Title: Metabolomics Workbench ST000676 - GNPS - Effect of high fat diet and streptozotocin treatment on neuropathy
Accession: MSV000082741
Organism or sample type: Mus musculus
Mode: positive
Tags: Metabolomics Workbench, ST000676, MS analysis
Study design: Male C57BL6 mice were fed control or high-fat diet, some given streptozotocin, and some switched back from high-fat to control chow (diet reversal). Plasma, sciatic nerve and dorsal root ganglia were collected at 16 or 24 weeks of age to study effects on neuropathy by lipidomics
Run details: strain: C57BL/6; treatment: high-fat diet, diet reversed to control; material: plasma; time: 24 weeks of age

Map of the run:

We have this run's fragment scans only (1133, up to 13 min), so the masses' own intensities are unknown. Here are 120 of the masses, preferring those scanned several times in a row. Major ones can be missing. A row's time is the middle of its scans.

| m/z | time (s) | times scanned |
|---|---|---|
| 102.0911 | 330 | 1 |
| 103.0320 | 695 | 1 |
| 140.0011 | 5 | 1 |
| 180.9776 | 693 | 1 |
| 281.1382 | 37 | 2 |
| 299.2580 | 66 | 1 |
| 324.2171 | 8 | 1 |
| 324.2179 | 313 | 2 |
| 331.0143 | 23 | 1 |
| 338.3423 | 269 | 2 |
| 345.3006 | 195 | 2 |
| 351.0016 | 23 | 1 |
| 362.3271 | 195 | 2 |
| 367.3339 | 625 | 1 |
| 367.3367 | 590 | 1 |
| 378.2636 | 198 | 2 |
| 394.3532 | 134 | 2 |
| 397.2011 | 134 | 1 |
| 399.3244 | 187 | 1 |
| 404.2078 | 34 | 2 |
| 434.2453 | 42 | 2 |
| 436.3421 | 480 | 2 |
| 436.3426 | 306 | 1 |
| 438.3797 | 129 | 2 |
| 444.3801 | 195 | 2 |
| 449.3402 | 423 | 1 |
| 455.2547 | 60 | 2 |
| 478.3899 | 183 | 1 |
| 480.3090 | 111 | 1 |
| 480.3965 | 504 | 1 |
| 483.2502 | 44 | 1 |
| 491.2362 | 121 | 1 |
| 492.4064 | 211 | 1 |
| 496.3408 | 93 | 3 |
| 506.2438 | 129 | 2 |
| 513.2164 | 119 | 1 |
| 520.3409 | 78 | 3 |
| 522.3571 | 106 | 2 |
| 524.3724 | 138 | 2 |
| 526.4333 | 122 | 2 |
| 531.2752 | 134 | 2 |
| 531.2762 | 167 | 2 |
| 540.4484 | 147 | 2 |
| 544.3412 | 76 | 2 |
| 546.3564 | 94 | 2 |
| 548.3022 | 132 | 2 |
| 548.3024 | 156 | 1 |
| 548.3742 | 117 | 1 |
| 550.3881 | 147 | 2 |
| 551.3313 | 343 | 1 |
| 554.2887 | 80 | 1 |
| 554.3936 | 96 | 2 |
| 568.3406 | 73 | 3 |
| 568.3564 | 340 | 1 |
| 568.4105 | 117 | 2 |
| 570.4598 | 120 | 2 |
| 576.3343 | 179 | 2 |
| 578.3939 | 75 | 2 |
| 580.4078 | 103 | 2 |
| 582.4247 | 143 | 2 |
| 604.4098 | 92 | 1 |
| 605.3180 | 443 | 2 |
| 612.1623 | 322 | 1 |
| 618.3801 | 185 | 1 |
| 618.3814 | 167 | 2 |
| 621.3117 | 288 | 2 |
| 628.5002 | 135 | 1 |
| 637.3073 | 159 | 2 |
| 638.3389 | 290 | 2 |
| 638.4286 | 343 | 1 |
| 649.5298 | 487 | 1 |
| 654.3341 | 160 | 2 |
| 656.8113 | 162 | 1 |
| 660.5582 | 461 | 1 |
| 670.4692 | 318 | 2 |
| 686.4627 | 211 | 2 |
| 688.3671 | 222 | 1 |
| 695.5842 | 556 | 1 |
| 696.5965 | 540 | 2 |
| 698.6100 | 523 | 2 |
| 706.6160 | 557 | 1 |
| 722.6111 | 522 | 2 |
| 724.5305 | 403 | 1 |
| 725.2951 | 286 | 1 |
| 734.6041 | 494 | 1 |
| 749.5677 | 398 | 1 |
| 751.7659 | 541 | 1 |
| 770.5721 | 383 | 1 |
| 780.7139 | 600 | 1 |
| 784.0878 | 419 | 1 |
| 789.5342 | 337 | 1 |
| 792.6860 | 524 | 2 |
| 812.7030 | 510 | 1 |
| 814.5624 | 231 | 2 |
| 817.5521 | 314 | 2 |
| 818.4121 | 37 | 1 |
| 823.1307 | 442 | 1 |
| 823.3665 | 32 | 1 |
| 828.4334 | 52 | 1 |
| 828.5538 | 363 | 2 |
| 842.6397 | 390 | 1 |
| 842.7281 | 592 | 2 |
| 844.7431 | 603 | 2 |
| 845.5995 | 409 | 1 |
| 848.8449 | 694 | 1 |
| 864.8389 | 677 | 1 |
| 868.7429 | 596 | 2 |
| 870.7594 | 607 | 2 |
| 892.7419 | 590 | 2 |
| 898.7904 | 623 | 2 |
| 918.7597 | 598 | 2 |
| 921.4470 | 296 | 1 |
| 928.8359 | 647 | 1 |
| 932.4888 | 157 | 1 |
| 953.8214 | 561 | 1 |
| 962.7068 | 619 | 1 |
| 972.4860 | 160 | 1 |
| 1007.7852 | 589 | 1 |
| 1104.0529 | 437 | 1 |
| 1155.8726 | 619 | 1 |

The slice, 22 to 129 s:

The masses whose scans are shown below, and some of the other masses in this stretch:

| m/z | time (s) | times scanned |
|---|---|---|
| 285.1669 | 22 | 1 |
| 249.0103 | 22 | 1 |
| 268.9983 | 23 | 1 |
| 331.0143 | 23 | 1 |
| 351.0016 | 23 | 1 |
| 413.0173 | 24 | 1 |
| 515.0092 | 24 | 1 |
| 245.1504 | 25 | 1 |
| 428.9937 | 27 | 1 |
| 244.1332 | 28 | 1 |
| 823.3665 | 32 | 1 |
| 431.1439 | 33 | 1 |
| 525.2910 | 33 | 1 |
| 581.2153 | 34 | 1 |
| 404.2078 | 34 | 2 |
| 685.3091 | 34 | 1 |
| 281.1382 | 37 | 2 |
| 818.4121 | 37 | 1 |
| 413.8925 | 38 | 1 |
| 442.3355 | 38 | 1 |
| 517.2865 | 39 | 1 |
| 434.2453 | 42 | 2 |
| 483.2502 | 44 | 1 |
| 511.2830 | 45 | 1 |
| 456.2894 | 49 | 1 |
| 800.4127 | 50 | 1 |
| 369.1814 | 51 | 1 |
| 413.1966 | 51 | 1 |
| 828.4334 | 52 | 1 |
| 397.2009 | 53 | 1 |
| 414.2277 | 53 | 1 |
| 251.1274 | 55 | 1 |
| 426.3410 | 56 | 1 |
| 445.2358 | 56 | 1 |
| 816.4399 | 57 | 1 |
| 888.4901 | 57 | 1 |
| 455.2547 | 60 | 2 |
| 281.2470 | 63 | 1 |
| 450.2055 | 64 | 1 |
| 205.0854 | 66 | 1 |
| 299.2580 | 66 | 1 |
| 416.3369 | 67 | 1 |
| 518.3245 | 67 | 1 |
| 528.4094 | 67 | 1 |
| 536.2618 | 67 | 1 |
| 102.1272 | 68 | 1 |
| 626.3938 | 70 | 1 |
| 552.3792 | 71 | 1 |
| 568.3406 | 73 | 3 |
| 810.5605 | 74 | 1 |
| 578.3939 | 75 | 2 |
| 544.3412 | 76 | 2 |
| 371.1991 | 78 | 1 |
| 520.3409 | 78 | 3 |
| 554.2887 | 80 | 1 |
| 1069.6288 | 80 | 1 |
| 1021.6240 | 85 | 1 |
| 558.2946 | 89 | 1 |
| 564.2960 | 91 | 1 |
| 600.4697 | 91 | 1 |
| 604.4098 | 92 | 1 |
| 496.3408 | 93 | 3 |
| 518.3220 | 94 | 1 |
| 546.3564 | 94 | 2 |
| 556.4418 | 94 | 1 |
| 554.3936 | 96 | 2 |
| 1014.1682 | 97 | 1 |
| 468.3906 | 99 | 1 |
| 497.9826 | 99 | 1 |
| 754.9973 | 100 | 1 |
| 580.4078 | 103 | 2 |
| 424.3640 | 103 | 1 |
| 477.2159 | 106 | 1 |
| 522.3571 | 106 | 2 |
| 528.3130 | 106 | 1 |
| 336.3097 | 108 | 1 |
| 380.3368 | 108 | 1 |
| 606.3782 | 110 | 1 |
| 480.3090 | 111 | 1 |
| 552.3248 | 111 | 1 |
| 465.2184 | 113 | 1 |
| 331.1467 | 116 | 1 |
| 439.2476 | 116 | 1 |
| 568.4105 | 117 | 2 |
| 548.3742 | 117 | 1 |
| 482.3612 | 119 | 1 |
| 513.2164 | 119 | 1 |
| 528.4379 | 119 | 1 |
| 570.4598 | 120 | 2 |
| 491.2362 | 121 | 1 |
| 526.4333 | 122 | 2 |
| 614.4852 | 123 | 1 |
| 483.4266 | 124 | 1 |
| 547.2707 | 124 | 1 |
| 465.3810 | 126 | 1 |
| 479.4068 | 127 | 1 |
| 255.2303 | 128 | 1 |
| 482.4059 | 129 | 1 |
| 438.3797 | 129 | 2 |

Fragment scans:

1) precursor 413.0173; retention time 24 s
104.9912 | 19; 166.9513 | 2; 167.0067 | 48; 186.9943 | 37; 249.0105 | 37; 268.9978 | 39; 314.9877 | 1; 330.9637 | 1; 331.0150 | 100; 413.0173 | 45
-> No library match. Candidate ion formulas, none certain: C10H14N4O10PS+ 0.10.

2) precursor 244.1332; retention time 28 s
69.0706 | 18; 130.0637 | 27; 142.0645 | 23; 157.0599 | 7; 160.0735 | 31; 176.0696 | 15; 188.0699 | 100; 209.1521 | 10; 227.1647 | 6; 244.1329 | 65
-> Ion C15H18NO2+, likely [M+H]+ of C15H17NO2; structure open. Class: Indoles and derivatives.
Possible structures for C15H17NO2 [M+H]+ (probability): Monaprenylindole A, CC(C)=CCc1ccc2c(CC(=O)O)c[nH]c2c1: 10%; CC(C)=CCOC(=O)Cc1c[nH]c2ccccc12 (in silico): 6%; something else: 84%
Fragment ions: m/z 244.1329 precursor; m/z 188.0699 C11H10NO2+ (C4H8 lost); m/z 176.0696 C10H10NO2+ (C5H8 lost); m/z 142.0645 C10H8N+; m/z 130.0637 C9H8N+; m/z 69.0706 C5H9+

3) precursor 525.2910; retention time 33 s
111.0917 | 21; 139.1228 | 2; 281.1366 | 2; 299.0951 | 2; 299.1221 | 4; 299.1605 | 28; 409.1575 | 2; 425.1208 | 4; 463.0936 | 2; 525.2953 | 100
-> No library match. No formula scored well. By mass alone: 139.1228 C8H15N2+, 111.0917 C6H11N2+.

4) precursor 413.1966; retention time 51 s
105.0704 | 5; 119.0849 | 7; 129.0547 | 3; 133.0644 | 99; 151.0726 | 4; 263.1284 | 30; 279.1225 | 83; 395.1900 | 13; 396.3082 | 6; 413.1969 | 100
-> Ion formula C24H29O6+; adduct and structure open.
Fragment ions: m/z 413.1969 precursor; m/z 279.1225 C15H19O5+; m/z 263.1284 C15H19O4+; m/z 133.0644 C9H9O+; m/z 119.0849 C9H11+; m/z 105.0704 C8H9+

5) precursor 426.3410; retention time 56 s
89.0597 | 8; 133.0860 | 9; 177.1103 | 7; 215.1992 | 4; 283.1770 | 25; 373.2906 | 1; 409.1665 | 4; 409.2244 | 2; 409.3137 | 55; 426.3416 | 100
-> Ion C21H48NO7+, likely [M+NH4]+ of C21H44O7; structure open. Class: Organooxygen compounds.
Possible structures for C21H44O7 [M+NH4]+ (probability): CCCCCCCCCOCCOCCOCCOCCOCCOCCO: 45%; something else: 55%
Fragment ions: m/z 426.3416 precursor; m/z 409.3137 C21H45O7+ (NH3 lost); m/z 215.1992 C13H27O2+; m/z 133.0860 C6H13O3+; m/z 89.0597 C4H9O2+

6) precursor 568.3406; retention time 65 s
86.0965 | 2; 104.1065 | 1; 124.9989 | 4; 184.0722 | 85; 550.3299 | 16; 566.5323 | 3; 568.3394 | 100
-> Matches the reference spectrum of LPC 22:6: C30H50NO7P, ion [M+H]+. (lysophosphatidylcholine).
Fragment ions: m/z 568.3394 precursor; m/z 550.3299 C30H49NO6P+ (H2O lost); m/z 184.0722 C5H15NO4P+; m/z 124.9989 C2H6O4P+; m/z 104.1065 C5H14NO+; m/z 86.0965 C5H12N+

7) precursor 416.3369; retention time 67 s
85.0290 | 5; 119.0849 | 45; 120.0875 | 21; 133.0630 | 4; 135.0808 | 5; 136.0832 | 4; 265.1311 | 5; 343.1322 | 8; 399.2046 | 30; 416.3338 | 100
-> Ion formula probably C23H46NO5+. A better scan would help confirm this.

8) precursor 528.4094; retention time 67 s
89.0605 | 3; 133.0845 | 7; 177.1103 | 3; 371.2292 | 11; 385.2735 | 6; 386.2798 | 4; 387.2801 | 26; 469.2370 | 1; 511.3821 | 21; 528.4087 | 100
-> Ion formula C26H58NO9+; adduct and structure open. Class: Organooxygen compounds.
Fragment ions: m/z 528.4087 precursor; m/z 511.3821 C26H55O9+ (NH3 lost); m/z 371.2292 C16H35O9+; m/z 133.0845 C6H13O3+; m/z 89.0605 C4H9O2+

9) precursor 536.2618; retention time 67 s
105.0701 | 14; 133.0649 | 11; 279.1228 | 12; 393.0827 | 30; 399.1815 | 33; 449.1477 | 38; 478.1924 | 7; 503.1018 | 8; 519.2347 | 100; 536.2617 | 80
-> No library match. No formula scored well. Mass differences fit NH3 to 519.2347. By mass alone: 105.0701 C8H9+.

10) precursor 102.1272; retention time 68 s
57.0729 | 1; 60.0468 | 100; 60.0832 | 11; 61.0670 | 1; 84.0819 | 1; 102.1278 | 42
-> Ion formula probably C6H16N+.

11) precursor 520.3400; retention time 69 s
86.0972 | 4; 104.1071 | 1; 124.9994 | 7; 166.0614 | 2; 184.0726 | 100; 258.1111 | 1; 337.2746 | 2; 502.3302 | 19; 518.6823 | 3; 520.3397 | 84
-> Ion formula C26H51NO7P+; adduct and structure open. Class: Glycerophospholipids.
Fragment ions: m/z 520.3397 precursor; m/z 502.3302 C26H49NO6P+ (H2O lost); m/z 184.0726 C5H15NO4P+; m/z 124.9994 C2H6O4P+; m/z 86.0972 C5H12N+

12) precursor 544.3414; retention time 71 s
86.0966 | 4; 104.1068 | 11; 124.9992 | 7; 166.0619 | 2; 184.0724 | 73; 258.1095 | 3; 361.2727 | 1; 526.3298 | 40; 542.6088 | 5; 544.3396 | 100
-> Level 3: LPC 20:4 | C28H50NO7P | [M+H]+.
Fragment ions: m/z 544.3396 precursor; m/z 526.3298 C28H49NO6P+ (H2O lost); m/z 184.0724 C5H15NO4P+; m/z 124.9992 C2H6O4P+; m/z 104.1068 C5H14NO+; m/z 86.0966 C5H12N+

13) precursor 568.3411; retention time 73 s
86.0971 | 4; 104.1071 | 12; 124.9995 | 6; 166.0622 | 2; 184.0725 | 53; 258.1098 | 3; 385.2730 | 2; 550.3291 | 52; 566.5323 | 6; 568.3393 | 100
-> Lipid: LPC 22:6 (C30H50NO7P, [M+H]+). Double-bond position and branching are not determined.
Fragment ions: m/z 568.3393 precursor; m/z 550.3291 C30H49NO6P+ (H2O lost); m/z 258.1098 C8H21NO6P+; m/z 184.0725 C5H15NO4P+; m/z 166.0622 C5H13NO3P+; m/z 124.9995 C2H6O4P+; m/z 104.1071 C5H14NO+; m/z 86.0971 C5H12N+

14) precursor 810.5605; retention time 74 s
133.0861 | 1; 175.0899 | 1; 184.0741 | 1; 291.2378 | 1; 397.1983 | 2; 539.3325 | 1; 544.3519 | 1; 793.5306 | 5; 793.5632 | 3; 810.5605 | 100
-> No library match. No formula scored well. Mass differences fit NH3 to 793.5306. By mass alone: 133.0861 C6H13O3+.

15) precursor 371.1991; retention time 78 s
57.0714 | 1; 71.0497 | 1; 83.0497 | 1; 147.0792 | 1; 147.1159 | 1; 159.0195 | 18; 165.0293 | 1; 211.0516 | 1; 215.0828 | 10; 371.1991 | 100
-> Reads as metal adduct ion.

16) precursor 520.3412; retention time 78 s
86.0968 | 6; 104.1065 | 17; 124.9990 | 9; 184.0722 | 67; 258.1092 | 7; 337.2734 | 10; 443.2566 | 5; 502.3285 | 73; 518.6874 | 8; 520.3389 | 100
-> Fragments are those of a lysophosphatidylcholine. Mass fits LPC 18:2, C26H50NO7P, as [M+H]+.
Fragment ions: m/z 520.3389 precursor; m/z 502.3285 C26H49NO6P+ (H2O lost); m/z 443.2566 C23H40O6P+; m/z 337.2734 C21H37O3+; m/z 258.1092 C8H21NO6P+; m/z 184.0722 C5H15NO4P+; m/z 124.9990 C2H6O4P+; m/z 104.1065 C5H14NO+; m/z 86.0968 C5H12N+

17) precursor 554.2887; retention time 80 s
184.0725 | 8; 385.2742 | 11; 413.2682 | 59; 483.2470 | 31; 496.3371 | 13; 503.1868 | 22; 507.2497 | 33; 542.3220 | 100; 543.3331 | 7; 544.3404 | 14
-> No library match. No formula scored well. Mass differences fit C2H8NO4P to 413.2682.

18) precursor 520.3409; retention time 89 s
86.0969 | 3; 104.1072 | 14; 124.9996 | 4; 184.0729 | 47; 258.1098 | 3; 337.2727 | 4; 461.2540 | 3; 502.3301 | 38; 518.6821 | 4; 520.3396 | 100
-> Fragments are those of a lysophosphatidylcholine. Mass fits LPC 18:2, C26H50NO7P, as [M+H]+.
Fragment ions: m/z 520.3396 precursor; m/z 502.3301 C26H49NO6P+ (H2O lost); m/z 337.2727 C21H37O3+; m/z 258.1098 C8H21NO6P+; m/z 184.0729 C5H15NO4P+; m/z 124.9996 C2H6O4P+; m/z 104.1072 C5H14NO+; m/z 86.0969 C5H12N+

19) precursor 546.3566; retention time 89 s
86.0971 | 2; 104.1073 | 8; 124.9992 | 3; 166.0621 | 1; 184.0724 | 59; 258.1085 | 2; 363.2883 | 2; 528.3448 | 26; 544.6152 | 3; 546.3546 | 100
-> LPC 20:3, C28H52NO7P, [M+H]+; lysophosphatidylcholine by its class-specific fragments. Double-bond position and branching are not determined.
Fragment ions: m/z 546.3546 precursor; m/z 528.3448 C28H51NO6P+ (H2O lost); m/z 184.0724 C5H15NO4P+; m/z 124.9992 C2H6O4P+; m/z 104.1073 C5H14NO+

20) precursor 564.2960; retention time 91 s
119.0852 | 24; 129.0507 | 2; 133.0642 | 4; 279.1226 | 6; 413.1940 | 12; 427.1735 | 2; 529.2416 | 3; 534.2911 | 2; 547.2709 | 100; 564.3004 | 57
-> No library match. Candidate ion formulas, none certain: C33H42NO7+ 0.44; C28H47NNaO7S+ 0.17. By mass alone: 119.0852 C9H11+.

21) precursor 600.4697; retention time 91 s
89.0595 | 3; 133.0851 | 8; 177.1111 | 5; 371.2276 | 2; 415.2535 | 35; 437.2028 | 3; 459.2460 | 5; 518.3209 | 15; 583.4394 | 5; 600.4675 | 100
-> Tentatively Polidocanol, CCCCCCCCCCCCOCCOCCOCCOCCOCCOCCOCCOCCOCCO or a related isomer (C30H62O10, [M+NH4]+). Class: Organooxygen compounds.
Fragment ions: m/z 600.4675 precursor; m/z 583.4394 C30H63O10+ (NH3 lost); m/z 415.2535 C18H39O10+; m/z 371.2276 C16H35O9+; m/z 177.1111 C8H17O4+; m/z 133.0851 C6H13O3+; m/z 89.0595 C4H9O2+

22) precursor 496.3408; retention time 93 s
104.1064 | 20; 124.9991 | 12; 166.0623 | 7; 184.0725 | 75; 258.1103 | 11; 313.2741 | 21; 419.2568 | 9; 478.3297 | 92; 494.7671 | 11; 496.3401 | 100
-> Lipid: LPC 16:0 (C24H50NO7P, [M+H]+). The spectrum gives chain length, not branching or attachment site.
Fragment ions: m/z 496.3401 precursor; m/z 478.3297 C24H49NO6P+ (H2O lost); m/z 419.2568 C21H40O6P+; m/z 313.2741 C19H37O3+; m/z 184.0725 C5H15NO4P+; m/z 166.0623 C5H13NO3P+; m/z 124.9991 C2H6O4P+; m/z 104.1064 C5H14NO+

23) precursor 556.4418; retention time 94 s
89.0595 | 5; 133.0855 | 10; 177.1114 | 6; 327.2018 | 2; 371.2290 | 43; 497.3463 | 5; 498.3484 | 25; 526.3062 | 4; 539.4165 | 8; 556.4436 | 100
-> Tentatively Octaethylene glycol monododecyl ether, CCCCCCCCCCCCOCCOCCOCCOCCOCCOCCOCCOCCO or a related isomer (C28H58O9, [M+NH4]+). Class: Organooxygen compounds.
Fragment ions: m/z 556.4436 precursor; m/z 539.4165 C28H59O9+ (NH3 lost); m/z 371.2290 C16H35O9+; m/z 327.2018 C14H31O8+; m/z 177.1114 C8H17O4+; m/z 133.0855 C6H13O3+; m/z 89.0595 C4H9O2+

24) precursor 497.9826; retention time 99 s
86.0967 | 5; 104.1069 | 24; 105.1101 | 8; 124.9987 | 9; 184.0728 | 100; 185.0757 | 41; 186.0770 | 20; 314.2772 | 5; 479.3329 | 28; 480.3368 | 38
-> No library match. No formula scored well. By mass alone: 104.1069 C5H14NO+, 86.0967 C5H12N+.

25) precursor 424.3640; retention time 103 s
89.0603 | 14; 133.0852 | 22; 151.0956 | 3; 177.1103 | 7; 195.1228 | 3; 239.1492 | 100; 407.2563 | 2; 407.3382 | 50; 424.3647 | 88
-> Likely Laureth-5, CCCCCCCCCCCCOCCOCCOCCOCCOCCO or a close isomer (C22H46O6, [M+NH4]+). Class: Organooxygen compounds.
Fragment ions: m/z 424.3647 precursor; m/z 407.3382 C22H47O6+ (NH3 lost); m/z 239.1492 C10H23O6+

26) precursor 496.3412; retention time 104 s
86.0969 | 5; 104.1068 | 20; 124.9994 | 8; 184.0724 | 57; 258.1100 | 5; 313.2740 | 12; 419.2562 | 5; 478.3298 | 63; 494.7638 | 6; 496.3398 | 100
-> Lipid: LPC 16:0 (C24H50NO7P, [M+H]+).
Fragment ions: m/z 496.3398 precursor; m/z 478.3298 C24H49NO6P+ (H2O lost); m/z 419.2562 C21H40O6P+; m/z 313.2740 C19H37O3+; m/z 184.0724 C5H15NO4P+; m/z 124.9994 C2H6O4P+; m/z 104.1068 C5H14NO+; m/z 86.0969 C5H12N+

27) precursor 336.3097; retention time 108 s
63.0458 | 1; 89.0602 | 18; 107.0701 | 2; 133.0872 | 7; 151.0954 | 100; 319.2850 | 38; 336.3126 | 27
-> Likely Triethylene Glycol Monododecyl Ether, CCCCCCCCCCCCOCCOCCOCCO or a close isomer (C18H38O4, [M+NH4]+). Class: Organooxygen compounds.
Fragment ions: m/z 336.3126 precursor; m/z 319.2850 C18H39O4+ (NH3 lost); m/z 151.0954 C6H15O4+

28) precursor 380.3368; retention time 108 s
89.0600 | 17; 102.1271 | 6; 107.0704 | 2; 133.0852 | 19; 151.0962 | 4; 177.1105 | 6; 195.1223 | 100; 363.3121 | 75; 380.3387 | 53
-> Likely 3,6,9,12-Tetraoxatetracosan-1-ol, CCCCCCCCCCCCOCCOCCOCCOCCO or a close isomer (C20H42O5, [M+NH4]+). Class: Organooxygen compounds.
Fragment ions: m/z 380.3387 precursor; m/z 363.3121 C20H43O5+ (NH3 lost); m/z 195.1223 C8H19O5+; m/z 151.0962 C6H15O4+

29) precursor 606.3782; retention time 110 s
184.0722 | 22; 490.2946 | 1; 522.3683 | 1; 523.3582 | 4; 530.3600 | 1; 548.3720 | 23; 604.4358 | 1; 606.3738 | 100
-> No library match. Candidate ion formulas, none certain: C30H57NO9P+ 0.42.

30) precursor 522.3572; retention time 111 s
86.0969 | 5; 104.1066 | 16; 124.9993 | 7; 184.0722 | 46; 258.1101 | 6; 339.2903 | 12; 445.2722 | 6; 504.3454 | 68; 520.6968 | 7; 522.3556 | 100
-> LPC 18:1, C26H52NO7P, [M+H]+; lysophosphatidylcholine by its class-specific fragments.
Fragment ions: m/z 522.3556 precursor; m/z 504.3454 C26H51NO6P+ (H2O lost); m/z 445.2722 C23H42O6P+; m/z 339.2903 C21H39O3+; m/z 184.0722 C5H15NO4P+; m/z 124.9993 C2H6O4P+; m/z 104.1066 C5H14NO+; m/z 86.0969 C5H12N+

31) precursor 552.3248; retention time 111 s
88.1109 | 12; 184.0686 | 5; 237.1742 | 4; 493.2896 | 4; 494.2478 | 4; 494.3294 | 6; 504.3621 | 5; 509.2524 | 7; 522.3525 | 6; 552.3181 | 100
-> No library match. No formula scored well. By mass alone: 88.1109 C5H14N+.

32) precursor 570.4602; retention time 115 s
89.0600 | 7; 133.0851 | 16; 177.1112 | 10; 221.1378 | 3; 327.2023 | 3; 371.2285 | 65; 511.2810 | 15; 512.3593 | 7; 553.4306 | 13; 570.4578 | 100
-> Ion C29H64NO9+, likely [M+NH4]+ of C29H60O9; structure open. Class: Organooxygen compounds.
Possible structures for C29H60O9 [M+NH4]+ (probability): CCCCCCCCCCCC(C)OCCOCCOCCOCCOCCOCCOCCOCCO: 23%; CCCCCCCCCCCCCOCCOCCOCCOCCOCCOCCOCCOCCO: 6%; CCCCCCC(CCCCCC)OCCOCCOCCOCCOCCOCCOCCOCCO (in silico): 3%; something else: 68%
Fragment ions: m/z 570.4578 precursor; m/z 553.4306 C29H61O9+ (NH3 lost); m/z 371.2285 C16H35O9+; m/z 327.2023 C14H31O8+; m/z 221.1378 C10H21O5+; m/z 177.1112 C8H17O4+; m/z 133.0851 C6H13O3+; m/z 89.0600 C4H9O2+

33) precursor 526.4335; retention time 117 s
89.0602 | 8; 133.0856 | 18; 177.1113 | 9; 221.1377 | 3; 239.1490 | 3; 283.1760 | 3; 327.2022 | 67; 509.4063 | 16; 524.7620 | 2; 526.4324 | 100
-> Ion C27H60NO8+, likely [M+NH4]+ of C27H56O8; structure open. Class: Organooxygen compounds.
Fragment ions: m/z 526.4324 precursor; m/z 509.4063 C27H57O8+ (NH3 lost); m/z 327.2022 C14H31O8+; m/z 283.1760 C12H27O7+

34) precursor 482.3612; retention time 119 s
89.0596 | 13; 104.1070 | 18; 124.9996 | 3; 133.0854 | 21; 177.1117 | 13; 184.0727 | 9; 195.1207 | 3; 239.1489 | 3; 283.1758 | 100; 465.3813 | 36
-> Ion formula probably C24H53NO6P+.

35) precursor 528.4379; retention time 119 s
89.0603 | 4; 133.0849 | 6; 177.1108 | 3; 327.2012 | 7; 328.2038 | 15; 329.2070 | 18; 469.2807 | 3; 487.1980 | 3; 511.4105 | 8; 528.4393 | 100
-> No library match. No formula scored well. Mass differences fit NH3 to 511.4105. By mass alone: 89.0603 C4H9O2+.

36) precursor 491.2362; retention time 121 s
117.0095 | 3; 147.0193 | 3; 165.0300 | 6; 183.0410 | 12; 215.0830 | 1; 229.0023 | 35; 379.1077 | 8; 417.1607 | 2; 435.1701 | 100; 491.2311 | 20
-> Ion formula probably C23H41O7P2+. Class: Benzene and substituted derivatives.
Fragment ions: m/z 491.2311 precursor; m/z 435.1701 C19H33O7P2+ (C4H8 lost); m/z 379.1077 C15H25O7P2+; m/z 229.0023 C5H11O6P2+; m/z 165.0300 C5H10O4P+

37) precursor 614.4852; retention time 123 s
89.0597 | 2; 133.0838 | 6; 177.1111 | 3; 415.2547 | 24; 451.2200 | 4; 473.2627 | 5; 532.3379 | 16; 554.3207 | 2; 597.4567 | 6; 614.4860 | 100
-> Ion C31H68NO10+, likely [M+NH4]+ of C31H64O10; structure open.
Possible structures for C31H64O10 [M+NH4]+ (probability): CCCCCCCCCCCCCOCCOCCOCCOCCOCCOCCOCCOCCOCCO: 17%; CC(C)CCCCCCCCCCOCCOCCOCCOCCOCCOCCOCCOCCOCCO: 7%; CCCCCCCCCCCC(C)OCCOCCOCCOCCOCCOCCOCCOCCOCCO (in silico): 6%; something else: 70%
Fragment ions: m/z 614.4860 precursor; m/z 597.4567 C31H65O10+ (NH3 lost); m/z 415.2547 C18H39O10+; m/z 177.1111 C8H17O4+; m/z 89.0597 C4H9O2+

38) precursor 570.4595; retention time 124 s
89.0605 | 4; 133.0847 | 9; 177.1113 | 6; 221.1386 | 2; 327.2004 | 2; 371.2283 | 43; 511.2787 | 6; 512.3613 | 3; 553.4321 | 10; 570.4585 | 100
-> Ion C29H64NO9+, likely [M+NH4]+ of C29H60O9; structure open. Class: Organooxygen compounds.
Possible structures for C29H60O9 [M+NH4]+ (probability): CCCCCCCCCCCC(C)OCCOCCOCCOCCOCCOCCOCCOCCO: 23%; CCCCCCCCCCCCCOCCOCCOCCOCCOCCOCCOCCOCCO: 6%; CCCCCCC(CCCCCC)OCCOCCOCCOCCOCCOCCOCCOCCO (in silico): 3%; something else: 68%
Fragment ions: m/z 570.4585 precursor; m/z 553.4321 C29H61O9+ (NH3 lost); m/z 371.2283 C16H35O9+; m/z 327.2004 C14H31O8+; m/z 221.1386 C10H21O5+; m/z 177.1113 C8H17O4+; m/z 133.0847 C6H13O3+; m/z 89.0605 C4H9O2+

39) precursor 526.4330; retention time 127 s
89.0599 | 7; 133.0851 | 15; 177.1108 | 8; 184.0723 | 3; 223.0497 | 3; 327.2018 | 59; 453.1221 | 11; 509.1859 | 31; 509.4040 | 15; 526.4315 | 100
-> Ion C27H60NO8+, likely [M+NH4]+ of C27H56O8; structure open. Class: Organooxygen compounds.
Fragment ions: m/z 526.4315 precursor; m/z 509.4040 C27H57O8+ (NH3 lost); m/z 327.2018 C14H31O8+

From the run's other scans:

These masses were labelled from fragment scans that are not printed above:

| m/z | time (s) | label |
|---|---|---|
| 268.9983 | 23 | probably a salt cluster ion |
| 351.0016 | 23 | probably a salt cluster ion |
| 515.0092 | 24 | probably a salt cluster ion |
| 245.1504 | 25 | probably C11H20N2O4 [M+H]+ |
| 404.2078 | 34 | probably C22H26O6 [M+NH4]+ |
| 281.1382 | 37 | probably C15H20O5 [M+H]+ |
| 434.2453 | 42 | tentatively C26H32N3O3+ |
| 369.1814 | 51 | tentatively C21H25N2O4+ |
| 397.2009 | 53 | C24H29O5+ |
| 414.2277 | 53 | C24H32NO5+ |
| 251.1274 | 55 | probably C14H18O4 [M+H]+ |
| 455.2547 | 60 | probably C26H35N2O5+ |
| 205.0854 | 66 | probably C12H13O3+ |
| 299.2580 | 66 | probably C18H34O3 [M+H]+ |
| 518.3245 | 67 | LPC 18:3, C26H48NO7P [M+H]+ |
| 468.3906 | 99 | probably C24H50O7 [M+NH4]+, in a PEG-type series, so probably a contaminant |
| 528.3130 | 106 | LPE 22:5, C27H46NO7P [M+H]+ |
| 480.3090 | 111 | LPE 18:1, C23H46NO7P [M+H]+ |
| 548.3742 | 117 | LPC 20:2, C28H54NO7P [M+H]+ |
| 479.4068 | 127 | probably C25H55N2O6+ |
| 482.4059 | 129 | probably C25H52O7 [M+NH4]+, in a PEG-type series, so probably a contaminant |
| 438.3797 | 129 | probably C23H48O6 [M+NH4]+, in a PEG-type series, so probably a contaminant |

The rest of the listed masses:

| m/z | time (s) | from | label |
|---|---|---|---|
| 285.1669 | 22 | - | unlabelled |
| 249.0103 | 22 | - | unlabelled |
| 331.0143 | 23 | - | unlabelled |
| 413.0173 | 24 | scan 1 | unlabelled |
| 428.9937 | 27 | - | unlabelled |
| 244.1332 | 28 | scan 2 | probably C15H17NO2 [M+H]+ |
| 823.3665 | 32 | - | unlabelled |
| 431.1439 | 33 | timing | probably [M+2Na-H]+ of the molecule that gives 404.2078 (C22H26O6) |
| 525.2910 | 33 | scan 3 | unlabelled |
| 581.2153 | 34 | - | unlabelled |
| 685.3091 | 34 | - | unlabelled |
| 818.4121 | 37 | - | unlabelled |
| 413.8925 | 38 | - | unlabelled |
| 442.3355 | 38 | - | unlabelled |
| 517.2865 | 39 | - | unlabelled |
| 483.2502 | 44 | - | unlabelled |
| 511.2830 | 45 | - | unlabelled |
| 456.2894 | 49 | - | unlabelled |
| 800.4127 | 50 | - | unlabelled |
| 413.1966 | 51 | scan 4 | C24H29O6+ |
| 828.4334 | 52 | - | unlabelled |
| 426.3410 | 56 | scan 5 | probably C21H44O7 [M+NH4]+ |
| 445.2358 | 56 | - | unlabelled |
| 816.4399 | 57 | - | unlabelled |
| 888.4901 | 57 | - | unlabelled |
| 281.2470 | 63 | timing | probably [M+H-H2O]+ of the molecule that gives 299.2580 (C18H34O3) |
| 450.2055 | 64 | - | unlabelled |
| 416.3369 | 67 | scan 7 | tentatively C23H46NO5+ |
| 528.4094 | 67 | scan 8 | C26H58NO9+ |
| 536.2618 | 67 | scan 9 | unlabelled |
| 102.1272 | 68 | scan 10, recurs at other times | tentatively C6H16N+ (perhaps background, or a peak's tail) |
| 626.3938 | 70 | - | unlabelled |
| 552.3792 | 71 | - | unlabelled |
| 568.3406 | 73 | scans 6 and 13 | putatively LPC 22:6, C30H50NO7P [M+H]+ |
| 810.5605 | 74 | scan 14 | unlabelled |
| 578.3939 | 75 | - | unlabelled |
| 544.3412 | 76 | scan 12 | LPC 20:4, C28H50NO7P [M+H]+ |
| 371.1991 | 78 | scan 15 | probably a metal adduct ion |
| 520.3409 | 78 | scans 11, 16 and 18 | LPC 18:2, C26H50NO7P [M+H]+ |
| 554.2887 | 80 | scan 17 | unlabelled |
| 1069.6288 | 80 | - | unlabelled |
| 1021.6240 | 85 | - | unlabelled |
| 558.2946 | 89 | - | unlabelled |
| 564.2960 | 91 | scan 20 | unlabelled |
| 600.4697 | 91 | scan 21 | tentatively Polidocanol or an isomer, C30H62O10 [M+NH4]+, usually a lab contaminant |
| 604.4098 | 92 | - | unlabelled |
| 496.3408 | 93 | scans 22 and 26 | LPC 16:0, C24H50NO7P [M+H]+ |
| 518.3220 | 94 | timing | probably [M+Na]+ of the molecule that gives 496.3408 (LPC 16:0) |
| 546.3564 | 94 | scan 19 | LPC 20:3, C28H52NO7P [M+H]+ |
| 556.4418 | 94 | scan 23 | tentatively Octaethylene glycol monododecyl ether or an isomer, C28H58O9 [M+NH4]+, usually a lab contaminant |
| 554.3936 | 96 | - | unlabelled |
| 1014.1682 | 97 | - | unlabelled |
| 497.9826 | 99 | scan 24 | unlabelled |
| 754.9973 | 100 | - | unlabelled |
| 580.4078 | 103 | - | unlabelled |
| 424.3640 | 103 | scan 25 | likely Laureth-5 or an isomer, C22H46O6 [M+NH4]+, usually a lab contaminant |
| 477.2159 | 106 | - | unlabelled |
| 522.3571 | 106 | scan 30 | LPC 18:1, C26H52NO7P [M+H]+ |
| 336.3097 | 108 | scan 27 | likely Triethylene Glycol Monododecyl Ether or an isomer, C18H38O4 [M+NH4]+, usually a lab contaminant |
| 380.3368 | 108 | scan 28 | likely 3,6,9,12-Tetraoxatetracosan-1-ol or an isomer, C20H42O5 [M+NH4]+, usually a lab contaminant |
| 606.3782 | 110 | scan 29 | unlabelled |
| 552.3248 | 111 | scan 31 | unlabelled |
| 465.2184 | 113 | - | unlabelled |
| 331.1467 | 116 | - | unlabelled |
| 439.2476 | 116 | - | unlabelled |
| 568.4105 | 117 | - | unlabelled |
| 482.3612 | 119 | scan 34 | tentatively C24H53NO6P+ |
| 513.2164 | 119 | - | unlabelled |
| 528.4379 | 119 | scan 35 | unlabelled |
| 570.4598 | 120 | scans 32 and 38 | probably C29H60O9 [M+NH4]+, in a PEG-type series, so probably a contaminant |
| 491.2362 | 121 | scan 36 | tentatively C23H41O7P2+ |
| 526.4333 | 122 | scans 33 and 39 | probably C27H56O8 [M+NH4]+, in a PEG-type series, so probably a contaminant |
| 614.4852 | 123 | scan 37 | probably C31H64O10 [M+NH4]+, in a PEG-type series, so probably a contaminant |
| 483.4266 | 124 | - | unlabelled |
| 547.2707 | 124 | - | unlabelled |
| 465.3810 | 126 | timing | probably [M+H]+ of the molecule that gives 482.4059 (C25H52O7), in a PEG-type series, so probably a contaminant |
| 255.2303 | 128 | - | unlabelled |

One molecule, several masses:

- At 34 s, 2 masses probably come from one molecule, C22H26O6: 404.2078 [M+NH4]+ and 431.1439 [M+2Na-H]+.
- At 66 s, 2 masses probably come from one molecule, C18H34O3: 299.2580 [M+H]+ and 281.2470 [M+H-H2O]+.
- At 93 s, 2 masses probably come from one molecule, LPC 16:0 (C24H50NO7P): 496.3408 [M+H]+ and 518.3220 [M+Na]+.
- At 129 s, 2 masses probably come from one molecule, C25H52O7, in a PEG-type series, so probably a contaminant: 482.4059 [M+NH4]+ and 465.3810 [M+H]+.